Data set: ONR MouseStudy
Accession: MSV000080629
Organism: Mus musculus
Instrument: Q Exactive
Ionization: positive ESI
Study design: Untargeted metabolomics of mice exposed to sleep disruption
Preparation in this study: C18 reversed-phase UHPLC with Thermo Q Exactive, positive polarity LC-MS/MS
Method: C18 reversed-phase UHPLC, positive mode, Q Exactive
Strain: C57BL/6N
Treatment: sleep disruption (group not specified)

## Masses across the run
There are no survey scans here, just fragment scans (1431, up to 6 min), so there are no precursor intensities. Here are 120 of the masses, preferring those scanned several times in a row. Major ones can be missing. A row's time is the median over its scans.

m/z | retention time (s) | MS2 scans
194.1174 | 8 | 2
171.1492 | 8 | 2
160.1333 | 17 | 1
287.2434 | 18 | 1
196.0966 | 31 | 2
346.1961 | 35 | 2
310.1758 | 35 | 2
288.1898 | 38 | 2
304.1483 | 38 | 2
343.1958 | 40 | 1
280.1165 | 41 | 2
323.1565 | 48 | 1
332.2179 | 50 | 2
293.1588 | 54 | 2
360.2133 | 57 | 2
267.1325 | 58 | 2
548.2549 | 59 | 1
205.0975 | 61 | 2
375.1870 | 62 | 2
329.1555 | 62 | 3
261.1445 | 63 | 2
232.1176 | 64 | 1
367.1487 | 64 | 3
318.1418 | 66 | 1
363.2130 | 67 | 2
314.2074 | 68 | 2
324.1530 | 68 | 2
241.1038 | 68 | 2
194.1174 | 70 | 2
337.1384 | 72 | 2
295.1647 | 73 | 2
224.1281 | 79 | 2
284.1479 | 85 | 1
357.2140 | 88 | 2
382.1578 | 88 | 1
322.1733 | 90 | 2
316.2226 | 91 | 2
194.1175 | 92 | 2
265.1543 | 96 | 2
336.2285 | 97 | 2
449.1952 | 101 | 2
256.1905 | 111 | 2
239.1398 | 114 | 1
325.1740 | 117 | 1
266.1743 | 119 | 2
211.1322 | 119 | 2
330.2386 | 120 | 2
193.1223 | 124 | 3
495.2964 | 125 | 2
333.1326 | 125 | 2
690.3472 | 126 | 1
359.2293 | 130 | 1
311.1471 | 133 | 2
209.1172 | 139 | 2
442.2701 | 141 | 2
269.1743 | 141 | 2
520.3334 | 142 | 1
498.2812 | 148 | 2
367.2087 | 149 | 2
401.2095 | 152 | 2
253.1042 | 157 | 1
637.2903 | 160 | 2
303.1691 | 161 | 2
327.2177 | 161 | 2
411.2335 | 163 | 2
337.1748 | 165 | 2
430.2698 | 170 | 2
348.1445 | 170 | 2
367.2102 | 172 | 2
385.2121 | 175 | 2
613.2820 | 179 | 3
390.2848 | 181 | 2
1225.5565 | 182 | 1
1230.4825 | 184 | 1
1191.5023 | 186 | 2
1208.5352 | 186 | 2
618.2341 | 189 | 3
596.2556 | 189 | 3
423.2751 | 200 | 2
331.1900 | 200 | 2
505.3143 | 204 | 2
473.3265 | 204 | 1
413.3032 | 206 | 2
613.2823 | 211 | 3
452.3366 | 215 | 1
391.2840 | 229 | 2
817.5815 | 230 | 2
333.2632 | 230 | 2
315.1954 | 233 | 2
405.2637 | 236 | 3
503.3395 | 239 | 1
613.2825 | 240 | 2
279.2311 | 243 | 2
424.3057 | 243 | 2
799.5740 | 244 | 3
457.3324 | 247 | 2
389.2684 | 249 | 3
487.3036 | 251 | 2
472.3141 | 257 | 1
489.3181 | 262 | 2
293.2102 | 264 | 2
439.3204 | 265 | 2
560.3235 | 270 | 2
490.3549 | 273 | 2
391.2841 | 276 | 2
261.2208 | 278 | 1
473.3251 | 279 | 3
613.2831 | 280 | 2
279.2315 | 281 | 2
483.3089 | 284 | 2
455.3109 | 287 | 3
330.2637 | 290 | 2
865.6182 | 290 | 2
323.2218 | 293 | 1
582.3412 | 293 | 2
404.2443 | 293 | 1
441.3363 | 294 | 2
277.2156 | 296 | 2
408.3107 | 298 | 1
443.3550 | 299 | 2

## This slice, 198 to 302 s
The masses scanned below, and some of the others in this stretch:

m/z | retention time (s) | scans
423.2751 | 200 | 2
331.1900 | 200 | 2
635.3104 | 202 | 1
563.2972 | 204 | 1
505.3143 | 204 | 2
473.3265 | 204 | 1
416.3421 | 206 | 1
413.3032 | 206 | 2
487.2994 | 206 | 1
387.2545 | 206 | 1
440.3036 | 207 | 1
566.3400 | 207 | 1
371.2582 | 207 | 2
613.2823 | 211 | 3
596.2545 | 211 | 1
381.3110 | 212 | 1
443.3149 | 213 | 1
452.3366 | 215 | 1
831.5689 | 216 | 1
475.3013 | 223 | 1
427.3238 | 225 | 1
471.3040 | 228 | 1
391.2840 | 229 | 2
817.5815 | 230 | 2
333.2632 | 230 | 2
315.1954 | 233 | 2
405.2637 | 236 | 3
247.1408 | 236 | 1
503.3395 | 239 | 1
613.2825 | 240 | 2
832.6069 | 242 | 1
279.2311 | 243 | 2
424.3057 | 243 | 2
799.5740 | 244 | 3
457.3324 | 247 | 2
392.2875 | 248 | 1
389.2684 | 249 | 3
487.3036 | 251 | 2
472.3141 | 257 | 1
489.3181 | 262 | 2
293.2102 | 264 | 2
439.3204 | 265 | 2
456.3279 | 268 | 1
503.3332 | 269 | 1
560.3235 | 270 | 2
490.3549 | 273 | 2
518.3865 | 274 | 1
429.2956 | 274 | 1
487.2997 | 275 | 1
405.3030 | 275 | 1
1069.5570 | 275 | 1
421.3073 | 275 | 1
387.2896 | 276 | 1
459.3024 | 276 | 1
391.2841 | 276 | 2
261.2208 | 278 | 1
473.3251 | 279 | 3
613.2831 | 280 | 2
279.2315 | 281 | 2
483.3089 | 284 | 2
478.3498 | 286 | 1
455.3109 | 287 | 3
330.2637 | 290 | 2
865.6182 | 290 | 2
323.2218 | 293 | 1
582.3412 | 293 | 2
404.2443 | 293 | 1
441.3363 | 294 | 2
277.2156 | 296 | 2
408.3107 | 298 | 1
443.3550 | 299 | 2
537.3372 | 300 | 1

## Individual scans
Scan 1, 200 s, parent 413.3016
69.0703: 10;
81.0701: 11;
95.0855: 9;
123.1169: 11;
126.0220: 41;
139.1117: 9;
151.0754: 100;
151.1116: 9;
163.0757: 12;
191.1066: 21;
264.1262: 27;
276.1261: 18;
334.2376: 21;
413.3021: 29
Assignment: By mass alone: 123.1169 C9H15+, 95.0855 C7H11+, 81.0701 C6H9+, 69.0703 C5H9+.

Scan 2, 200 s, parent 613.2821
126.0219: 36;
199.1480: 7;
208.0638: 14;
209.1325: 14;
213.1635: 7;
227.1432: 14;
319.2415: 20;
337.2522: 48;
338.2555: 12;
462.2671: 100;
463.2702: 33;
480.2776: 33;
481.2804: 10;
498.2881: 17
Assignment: [M+NH4]+ of C26H45NO10S2; a weak lead is 3-Sulfocholyltaurine, CC(CCC(=O)NCCS(=O)(=O)O)C1CCC2C3C(O)CC4CC(OS(=O)(=O)O)CCC4(C)C3CC(O)C12C or something close to it. Class: Steroids and steroid derivatives.
Structure candidates for C26H45NO10S2 [M+NH4]+, most likely first:
- 3-Sulfocholyltaurine, CC(CCC(=O)NCCS(=O)(=O)O)C1CCC2C3C(O)CC4CC(OS(=O)(=O)O)CCC4(C)C3CC(O)C12C, p=0.28
- CC(CCC(=O)NCCS(=O)(=O)O)C1CCC2C3C(OS(=O)(=O)O)CC4CC(O)CCC4(C)C3CC(O)C12C, p=0.14
- CC(CCC(=O)NCCS(=O)(=O)O)C1CCC2C3C(O)CC4CC(O)CCC4(C)C3CC(OS(=O)(=O)O)C12C (in silico), p=0.03
- not listed, p=0.55
Fragment ions:
- 126.0219: C2H8NO3S+
- 199.1480: C15H19+
- 208.0638: C7H14NO4S+
- 213.1635: C16H21+
- 227.1432: C16H19O+

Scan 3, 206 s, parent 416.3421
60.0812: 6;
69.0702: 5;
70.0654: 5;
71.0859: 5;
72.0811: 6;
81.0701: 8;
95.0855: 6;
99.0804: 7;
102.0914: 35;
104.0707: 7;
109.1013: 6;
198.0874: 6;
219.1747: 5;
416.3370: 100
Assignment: By mass alone: 109.1013 C8H13+, 104.0707 C4H10NO2+, 102.0914 C5H12NO+, 95.0855 C7H11+, 81.0701 C6H9+, 72.0811 C4H10N+, 71.0859 C5H11+, 70.0654 C4H8N+, 69.0702 C5H9+, 60.0812 C3H10N+. Possible markers: 70.0654 (proline immonium).

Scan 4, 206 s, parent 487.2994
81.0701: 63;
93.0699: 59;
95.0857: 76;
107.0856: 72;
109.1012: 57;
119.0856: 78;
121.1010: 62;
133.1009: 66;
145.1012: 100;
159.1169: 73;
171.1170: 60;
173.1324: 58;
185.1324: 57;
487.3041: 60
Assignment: By mass alone: 173.1324 C13H17+, 171.1170 C13H15+, 159.1169 C12H15+, 145.1012 C11H13+, 119.0856 C9H11+, 109.1012 C8H13+, 107.0856 C8H11+, 95.0857 C7H11+, 93.0699 C7H9+, 81.0701 C6H9+. Tentative formulas, best first: C24H43N2O8+, score 0.10.

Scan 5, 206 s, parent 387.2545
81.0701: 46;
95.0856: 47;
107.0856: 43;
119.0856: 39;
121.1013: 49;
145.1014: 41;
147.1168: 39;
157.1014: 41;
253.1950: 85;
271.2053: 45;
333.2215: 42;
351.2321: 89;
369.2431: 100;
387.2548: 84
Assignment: Precursor loses H2O to 369.2431. By mass alone: 157.1014 C12H13+, 147.1168 C11H15+, 145.1014 C11H13+, 119.0856 C9H11+, 107.0856 C8H11+, 95.0856 C7H11+, 81.0701 C6H9+.

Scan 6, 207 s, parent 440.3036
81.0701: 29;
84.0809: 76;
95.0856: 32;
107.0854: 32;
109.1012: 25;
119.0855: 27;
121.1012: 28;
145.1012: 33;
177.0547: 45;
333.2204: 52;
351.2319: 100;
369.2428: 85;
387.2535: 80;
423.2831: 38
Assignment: By mass alone: 145.1012 C11H13+, 119.0855 C9H11+, 109.1012 C8H13+, 107.0854 C8H11+, 95.0856 C7H11+, 84.0809 C5H10N+, 81.0701 C6H9+. Possible markers: 84.0809 (lysine or pipecolate immonium).

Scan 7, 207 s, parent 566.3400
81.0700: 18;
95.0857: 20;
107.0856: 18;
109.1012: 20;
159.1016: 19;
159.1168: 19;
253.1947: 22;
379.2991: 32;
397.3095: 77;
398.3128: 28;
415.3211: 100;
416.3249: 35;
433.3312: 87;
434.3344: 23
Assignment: By mass alone: 159.1168 C12H15+, 109.1012 C8H13+, 107.0856 C8H11+, 95.0857 C7H11+, 81.0700 C6H9+.

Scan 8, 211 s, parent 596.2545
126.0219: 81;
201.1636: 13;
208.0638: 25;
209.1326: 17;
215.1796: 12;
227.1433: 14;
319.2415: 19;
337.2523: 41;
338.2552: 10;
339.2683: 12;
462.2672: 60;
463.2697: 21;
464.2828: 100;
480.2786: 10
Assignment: Comes out with scan 2, and together they fit one molecule, C26H45NO10S2, as [M+NH4]+ there and [M+H]+ here. [M+H]+ of C26H45NO10S2; a weak lead is 3-Sulfocholyltaurine, CC(CCC(=O)NCCS(=O)(=O)O)C1CCC2C3C(O)CC4CC(OS(=O)(=O)O)CCC4(C)C3CC(O)C12C or something close to it. Class: Steroids and steroid derivatives.
Structure candidates for C26H45NO10S2 [M+H]+, most likely first:
- 3-Sulfocholyltaurine, CC(CCC(=O)NCCS(=O)(=O)O)C1CCC2C3C(O)CC4CC(OS(=O)(=O)O)CCC4(C)C3CC(O)C12C, p=0.18
- CC(CCC(=O)NCCS(=O)(=O)O)C1CCC2C3C(OS(=O)(=O)O)CC4CC(O)CCC4(C)C3CC(O)C12C, p=0.09
- CC(CCC(=O)NCCS(=O)(=O)O)C1CCC2C3C(OS(=O)(=O)O)C(O)C4CC(O)CCC4(C)C3CCC12C, p=0.05
- not listed, p=0.68
Fragment ions:
- 126.0219: C2H8NO3S+
- 201.1636: C15H21+
- 208.0638: C7H14NO4S+
- 209.1326: C16H17+
- 215.1796: C16H23+
- 227.1433: C16H19O+
- 319.2415: C24H31+
- 337.2523: C24H33O+
- 339.2683: C24H35O+
- 462.2672: C22H40NO9+
- 464.2828: C22H42NO9+

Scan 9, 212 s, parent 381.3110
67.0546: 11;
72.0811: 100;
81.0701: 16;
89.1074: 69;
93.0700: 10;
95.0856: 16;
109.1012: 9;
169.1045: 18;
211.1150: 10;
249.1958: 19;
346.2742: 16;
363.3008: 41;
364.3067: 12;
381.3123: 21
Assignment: C22H41N2O3+; most likely C22H40N2O3 as [M+H]+. No structure assigned.
Structure candidates for C22H40N2O3 [M+H]+, most likely first:
- CCCCCC(O)C=CC1CCC(=O)C1CCCCC(=O)NCCCCN (in silico), p=0.11
- not listed, p=0.89
Fragment ions:
- 67.0546: C5H7+
- 72.0811: C4H10N+
- 81.0701: C6H9+
- 89.1074: C4H13N2+
- 93.0700: C7H9+
- 95.0856: C7H11+
- 109.1012: C8H13+
- 249.1958: C15H25N2O+
- 346.2742: C22H36NO2+
- 363.3008: C22H39N2O2+
- 381.3123: C22H41N2O3+ precursor

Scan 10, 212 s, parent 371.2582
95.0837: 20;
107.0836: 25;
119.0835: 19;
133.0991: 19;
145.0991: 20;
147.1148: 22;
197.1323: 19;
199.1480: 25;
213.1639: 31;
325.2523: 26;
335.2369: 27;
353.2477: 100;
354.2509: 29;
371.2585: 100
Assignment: Ion formula C24H35O3+; adduct and structure open. May be an in-source fragment.
Fragment ions:
- 197.1323: C15H17+
- 199.1480: C15H19+
- 213.1639: C16H21+
- 325.2523: C23H33O+
- 335.2369: C24H31O+
- 353.2477: C24H33O2+
- 371.2585: C24H35O3+ precursor

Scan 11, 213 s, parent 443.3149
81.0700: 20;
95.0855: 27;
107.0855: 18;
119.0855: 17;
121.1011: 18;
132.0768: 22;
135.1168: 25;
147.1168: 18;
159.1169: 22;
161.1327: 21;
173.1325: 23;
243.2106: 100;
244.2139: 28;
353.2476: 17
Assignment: Ion formula C28H43O4+; adduct and structure open.
Fragment ions:
- 81.0700: C6H9+
- 95.0855: C7H11+
- 107.0855: C8H11+
- 119.0855: C9H11+
- 135.1168: C10H15+
- 147.1168: C11H15+
- 159.1169: C12H15+
- 161.1327: C12H17+
- 173.1325: C13H17+
- 243.2106: C18H27+
- 353.2476: C24H33O2+

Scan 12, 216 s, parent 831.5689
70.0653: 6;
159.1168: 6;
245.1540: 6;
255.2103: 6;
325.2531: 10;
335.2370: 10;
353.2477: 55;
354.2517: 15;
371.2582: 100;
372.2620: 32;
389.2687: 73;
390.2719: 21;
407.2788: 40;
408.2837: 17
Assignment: By mass alone: 159.1168 C12H15+, 70.0653 C4H8N+.

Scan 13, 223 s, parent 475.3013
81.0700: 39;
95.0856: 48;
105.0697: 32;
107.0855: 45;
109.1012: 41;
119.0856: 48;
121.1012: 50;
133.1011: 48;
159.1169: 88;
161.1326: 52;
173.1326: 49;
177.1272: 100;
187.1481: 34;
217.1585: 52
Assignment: By mass alone: 173.1326 C13H17+, 161.1326 C12H17+, 159.1169 C12H15+, 119.0856 C9H11+, 109.1012 C8H13+, 107.0855 C8H11+, 105.0697 C8H9+, 95.0856 C7H11+, 81.0700 C6H9+. Tentative formulas, best first: C23H43N2O8+, score 0.31.

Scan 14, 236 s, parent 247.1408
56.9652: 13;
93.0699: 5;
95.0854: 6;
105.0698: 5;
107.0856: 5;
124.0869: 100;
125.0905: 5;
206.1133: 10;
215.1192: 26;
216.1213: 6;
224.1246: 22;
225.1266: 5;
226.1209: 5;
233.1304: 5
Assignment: By mass alone: 124.0869 C6H10N3+, 107.0856 C8H11+, 105.0698 C8H9+, 95.0854 C7H11+, 93.0699 C7H9+.

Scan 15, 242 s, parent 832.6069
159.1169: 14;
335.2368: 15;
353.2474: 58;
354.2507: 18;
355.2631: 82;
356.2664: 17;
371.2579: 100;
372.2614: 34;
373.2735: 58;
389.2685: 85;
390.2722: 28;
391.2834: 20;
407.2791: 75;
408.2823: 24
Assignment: By mass alone: 159.1169 C12H15+.

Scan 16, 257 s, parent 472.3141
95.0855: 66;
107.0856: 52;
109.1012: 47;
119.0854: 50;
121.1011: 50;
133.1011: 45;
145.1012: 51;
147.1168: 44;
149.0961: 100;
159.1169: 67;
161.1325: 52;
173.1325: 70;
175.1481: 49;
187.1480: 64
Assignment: Best ion formula, uncertain: C29H43O5+. What was isolated is the M+1 isotope of that ion.

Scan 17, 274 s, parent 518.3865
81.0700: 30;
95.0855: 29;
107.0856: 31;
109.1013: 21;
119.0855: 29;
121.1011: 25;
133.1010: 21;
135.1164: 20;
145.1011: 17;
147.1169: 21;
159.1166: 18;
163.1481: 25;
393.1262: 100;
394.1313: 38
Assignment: By mass alone: 163.1481 C12H19+, 159.1166 C12H15+, 147.1169 C11H15+, 145.1011 C11H13+, 135.1164 C10H15+, 119.0855 C9H11+, 109.1013 C8H13+, 107.0856 C8H11+, 95.0855 C7H11+, 81.0700 C6H9+.

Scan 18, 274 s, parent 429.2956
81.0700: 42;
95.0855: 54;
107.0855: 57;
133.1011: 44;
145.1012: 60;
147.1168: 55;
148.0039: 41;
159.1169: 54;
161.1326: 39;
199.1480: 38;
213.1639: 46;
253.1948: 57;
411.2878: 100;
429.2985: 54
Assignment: By mass alone: 161.1326 C12H17+, 159.1169 C12H15+, 147.1168 C11H15+, 145.1012 C11H13+, 107.0855 C8H11+, 95.0855 C7H11+, 81.0700 C6H9+. Tentative formulas, best first: C25H42NaO4+, score 0.11. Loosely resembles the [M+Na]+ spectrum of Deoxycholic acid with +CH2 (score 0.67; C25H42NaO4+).

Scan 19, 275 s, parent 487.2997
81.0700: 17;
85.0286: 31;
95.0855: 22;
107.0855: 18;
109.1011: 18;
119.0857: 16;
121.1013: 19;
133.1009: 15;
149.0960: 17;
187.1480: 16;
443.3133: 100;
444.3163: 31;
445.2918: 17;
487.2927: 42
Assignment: C27H44NaO6+; most likely C27H44O6 as [M+Na]+. No structure assigned. This ion alone may not settle the call.
Fragment ions:
- 81.0700: C6H9+
- 85.0286: C4H5O2+
- 95.0855: C7H11+
- 107.0855: C8H11+
- 109.1011: C8H13+
- 119.0857: C9H11+
- 149.0960: C10H13O+
- 187.1480: C14H19+
- 443.3133: C26H44NaO4+
- 445.2918: C25H42NaO5+

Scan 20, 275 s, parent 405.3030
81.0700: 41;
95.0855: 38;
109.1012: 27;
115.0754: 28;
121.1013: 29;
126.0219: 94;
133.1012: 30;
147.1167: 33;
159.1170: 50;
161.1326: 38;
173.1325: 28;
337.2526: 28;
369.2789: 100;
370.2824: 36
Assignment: Best ion formula, uncertain: C21H42NO6+. What was isolated is the M+1 isotope of that ion.

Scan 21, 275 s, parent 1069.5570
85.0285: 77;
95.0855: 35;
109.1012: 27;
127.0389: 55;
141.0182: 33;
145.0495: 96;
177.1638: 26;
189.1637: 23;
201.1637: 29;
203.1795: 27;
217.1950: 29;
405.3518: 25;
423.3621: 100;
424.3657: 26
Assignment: [M+H]+ of C54H84O21; probably Soyasaponin bg, CC1=C(O)C(=O)CC(OC2CC(C)(C)CC3C4=CCC5C6(C)CCC(OC7OC(C(=O)O)C(O)C(O)C7OC7OC(CO)C(O)C(O)C7OC7OC(C)C(O)C(O)C7O)C(C)(CO)C6CCC5(C)C4(C)CCC23C)O1 or a near isomer.
Structure candidates, most likely first:
- Soyasaponin bg, CC1=C(O)C(=O)CC(OC2CC(C)(C)CC3C4=CCC5C6(C)CCC(OC7OC(C(=O)O)C(O)C(O)C7OC7OC(CO)C(O)C(O)C7OC7OC(C)C(O)C(O)C7O)C(C)(CO)C6CCC5(C)C4(C)CCC23C)O1 as [M+H]+, p=0.21
- Primulic acid, CC1OC(OC2C(OC3CCC4(C)C(CCC5(C)C4CC=C4C6CC(C)(C)CCC6(CO)C(O)CC45C)C3(C)C)OC(C(=O)O)C(OC3OC(COC4OC(CO)C(O)C(O)C4O)C(O)C(O)C3O)C2O)C(O)C(O)C1O as [M+H-2H2O]+, p=0.03
- not listed, p=0.76
Fragment ions:
- 85.0285: C4H5O2+
- 95.0855: C7H11+
- 109.1012: C8H13+
- 127.0389: C6H7O3+
- 141.0182: C6H5O4+
- 145.0495: C6H9O4+
- 177.1638: C13H21+
- 189.1637: C14H21+
- 201.1637: C15H21+
- 203.1795: C15H23+
- 217.1950: C16H25+
- 405.3518: C30H45+
- 423.3621: C30H47O+

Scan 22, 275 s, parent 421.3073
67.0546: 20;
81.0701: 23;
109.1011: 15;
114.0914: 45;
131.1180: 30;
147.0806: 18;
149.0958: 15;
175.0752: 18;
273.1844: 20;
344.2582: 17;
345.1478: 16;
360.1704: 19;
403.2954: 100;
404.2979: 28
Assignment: C24H41N2O4+; most likely C24H40N2O4 as [M+H]+. No structure assigned. A better scan would help confirm this.
Fragment ions:
- 67.0546: C5H7+
- 81.0701: C6H9+
- 109.1011: C8H13+
- 114.0914: C6H12NO+
- 131.1180: C6H15N2O+
- 147.0806: C10H11O+
- 149.0958: C10H13O+
- 175.0752: C11H11O2+
- 273.1844: C18H25O2+
- 344.2582: C22H34NO2+
- 403.2954: C24H39N2O3+

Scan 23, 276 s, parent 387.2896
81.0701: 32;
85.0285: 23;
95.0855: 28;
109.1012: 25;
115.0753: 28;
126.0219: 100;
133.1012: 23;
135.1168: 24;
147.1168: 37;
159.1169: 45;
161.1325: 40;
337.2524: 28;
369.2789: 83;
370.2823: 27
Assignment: Ion formula C25H39O3+; adduct and structure open. Class: Steroids and steroid derivatives.
Fragment ions:
- 81.0701: C6H9+
- 85.0285: C4H5O2+
- 95.0855: C7H11+
- 109.1012: C8H13+
- 115.0753: C6H11O2+
- 135.1168: C10H15+
- 147.1168: C11H15+
- 159.1169: C12H15+
- 161.1325: C12H17+
- 337.2524: C24H33O+
- 369.2789: C25H37O2+

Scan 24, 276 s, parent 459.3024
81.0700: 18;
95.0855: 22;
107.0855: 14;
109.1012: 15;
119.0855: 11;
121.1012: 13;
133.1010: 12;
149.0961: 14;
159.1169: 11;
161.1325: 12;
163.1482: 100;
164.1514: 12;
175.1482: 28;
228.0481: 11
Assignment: By mass alone: 163.1482 C12H19+, 161.1325 C12H17+, 159.1169 C12H15+, 149.0961 C10H13O+, 119.0855 C9H11+, 109.1012 C8H13+, 107.0855 C8H11+, 95.0855 C7H11+, 81.0700 C6H9+.

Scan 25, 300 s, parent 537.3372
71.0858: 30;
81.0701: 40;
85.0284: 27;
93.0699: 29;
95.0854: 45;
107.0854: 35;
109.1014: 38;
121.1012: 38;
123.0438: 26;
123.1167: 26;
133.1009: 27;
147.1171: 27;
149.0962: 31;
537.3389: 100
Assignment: By mass alone: 149.0962 C10H13O+, 147.1171 C11H15+, 123.1167 C9H15+, 109.1014 C8H13+, 107.0854 C8H11+, 95.0854 C7H11+, 93.0699 C7H9+, 85.0284 C4H5O2+, 81.0701 C6H9+, 71.0858 C5H11+. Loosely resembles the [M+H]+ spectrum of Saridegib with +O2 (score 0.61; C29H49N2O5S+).

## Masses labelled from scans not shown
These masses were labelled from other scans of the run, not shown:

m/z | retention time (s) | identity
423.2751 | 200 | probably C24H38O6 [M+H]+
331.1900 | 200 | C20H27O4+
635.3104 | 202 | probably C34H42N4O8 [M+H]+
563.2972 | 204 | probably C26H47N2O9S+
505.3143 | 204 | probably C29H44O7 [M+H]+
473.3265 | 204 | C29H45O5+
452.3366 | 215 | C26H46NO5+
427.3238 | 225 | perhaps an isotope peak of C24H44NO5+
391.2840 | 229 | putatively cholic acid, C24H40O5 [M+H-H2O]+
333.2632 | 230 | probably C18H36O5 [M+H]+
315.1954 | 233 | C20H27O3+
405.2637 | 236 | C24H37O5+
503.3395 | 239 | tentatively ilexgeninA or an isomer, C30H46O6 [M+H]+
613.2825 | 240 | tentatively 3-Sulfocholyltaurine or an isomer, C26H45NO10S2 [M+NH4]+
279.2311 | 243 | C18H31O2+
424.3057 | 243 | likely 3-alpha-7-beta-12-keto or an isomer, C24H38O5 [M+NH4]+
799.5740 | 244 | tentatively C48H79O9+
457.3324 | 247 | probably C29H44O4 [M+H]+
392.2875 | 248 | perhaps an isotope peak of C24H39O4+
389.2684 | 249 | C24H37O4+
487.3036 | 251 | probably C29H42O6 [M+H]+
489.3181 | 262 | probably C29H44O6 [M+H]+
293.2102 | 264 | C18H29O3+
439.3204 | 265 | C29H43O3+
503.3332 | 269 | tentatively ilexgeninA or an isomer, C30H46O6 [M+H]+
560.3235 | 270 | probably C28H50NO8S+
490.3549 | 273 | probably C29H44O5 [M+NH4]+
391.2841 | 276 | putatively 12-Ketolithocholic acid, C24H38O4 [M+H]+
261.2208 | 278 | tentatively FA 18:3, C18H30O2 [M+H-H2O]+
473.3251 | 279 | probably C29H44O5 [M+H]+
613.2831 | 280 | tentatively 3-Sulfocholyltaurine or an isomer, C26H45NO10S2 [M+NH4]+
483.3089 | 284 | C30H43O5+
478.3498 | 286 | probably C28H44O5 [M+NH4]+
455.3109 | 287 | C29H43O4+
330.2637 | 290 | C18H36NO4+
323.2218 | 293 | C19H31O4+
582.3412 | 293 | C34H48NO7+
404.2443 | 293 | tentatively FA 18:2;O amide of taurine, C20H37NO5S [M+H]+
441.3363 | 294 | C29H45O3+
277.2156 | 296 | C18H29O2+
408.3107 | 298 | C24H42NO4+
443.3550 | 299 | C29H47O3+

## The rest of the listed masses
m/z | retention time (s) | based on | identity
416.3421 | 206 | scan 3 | not assigned
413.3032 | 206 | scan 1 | not assigned
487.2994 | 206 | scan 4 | not assigned
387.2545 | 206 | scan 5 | not assigned
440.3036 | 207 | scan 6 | not assigned
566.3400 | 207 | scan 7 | not assigned
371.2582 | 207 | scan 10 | C24H35O3+
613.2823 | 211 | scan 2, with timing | probably [M+NH4]+ of the molecule that gives 596.2545 (tentatively 3-Sulfocholyltaurine or an isomer)
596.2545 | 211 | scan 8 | tentatively 3-Sulfocholyltaurine or an isomer, C26H45NO10S2 [M+H]+
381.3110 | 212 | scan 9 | probably C22H40N2O3 [M+H]+
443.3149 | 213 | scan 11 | C28H43O4+
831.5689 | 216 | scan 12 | not assigned
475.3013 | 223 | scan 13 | not assigned
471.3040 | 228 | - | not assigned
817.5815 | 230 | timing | probably [2M+H]+ of the molecule that gives 391.2840 (putatively cholic acid)
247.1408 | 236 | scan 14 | not assigned
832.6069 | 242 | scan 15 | not assigned
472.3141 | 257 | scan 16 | perhaps an isotope peak of C29H43O5+
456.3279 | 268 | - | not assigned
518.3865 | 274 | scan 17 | not assigned
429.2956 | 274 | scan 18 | not assigned
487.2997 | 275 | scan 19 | probably C27H44O6 [M+Na]+
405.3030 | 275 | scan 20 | perhaps an isotope peak of C21H42NO6+
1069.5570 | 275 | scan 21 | likely Soyasaponin bg or an isomer, C54H84O21 [M+H]+
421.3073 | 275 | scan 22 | probably C24H40N2O4 [M+H]+
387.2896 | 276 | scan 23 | C25H39O3+
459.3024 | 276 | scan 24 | not assigned
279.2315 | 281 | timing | probably [M+H]+ of the molecule that gives 261.2208 (tentatively FA 18:3)
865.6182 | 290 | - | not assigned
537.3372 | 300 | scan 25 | not assigned

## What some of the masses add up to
- At 211 s, 2 masses probably come from one molecule, tentatively 3-Sulfocholyltaurine or an isomer (C26H45NO10S2): 596.2545 [M+H]+ and 613.2823 [M+NH4]+.
- At 229 s, 2 masses probably come from one molecule, putatively cholic acid (C24H40O5): 391.2840 [M+H-H2O]+ and 817.5815 [2M+H]+.
- At 278 s, 2 masses probably come from one molecule, tentatively FA 18:3 (C18H30O2): 261.2208 [M+H-H2O]+ and 279.2315 [M+H]+.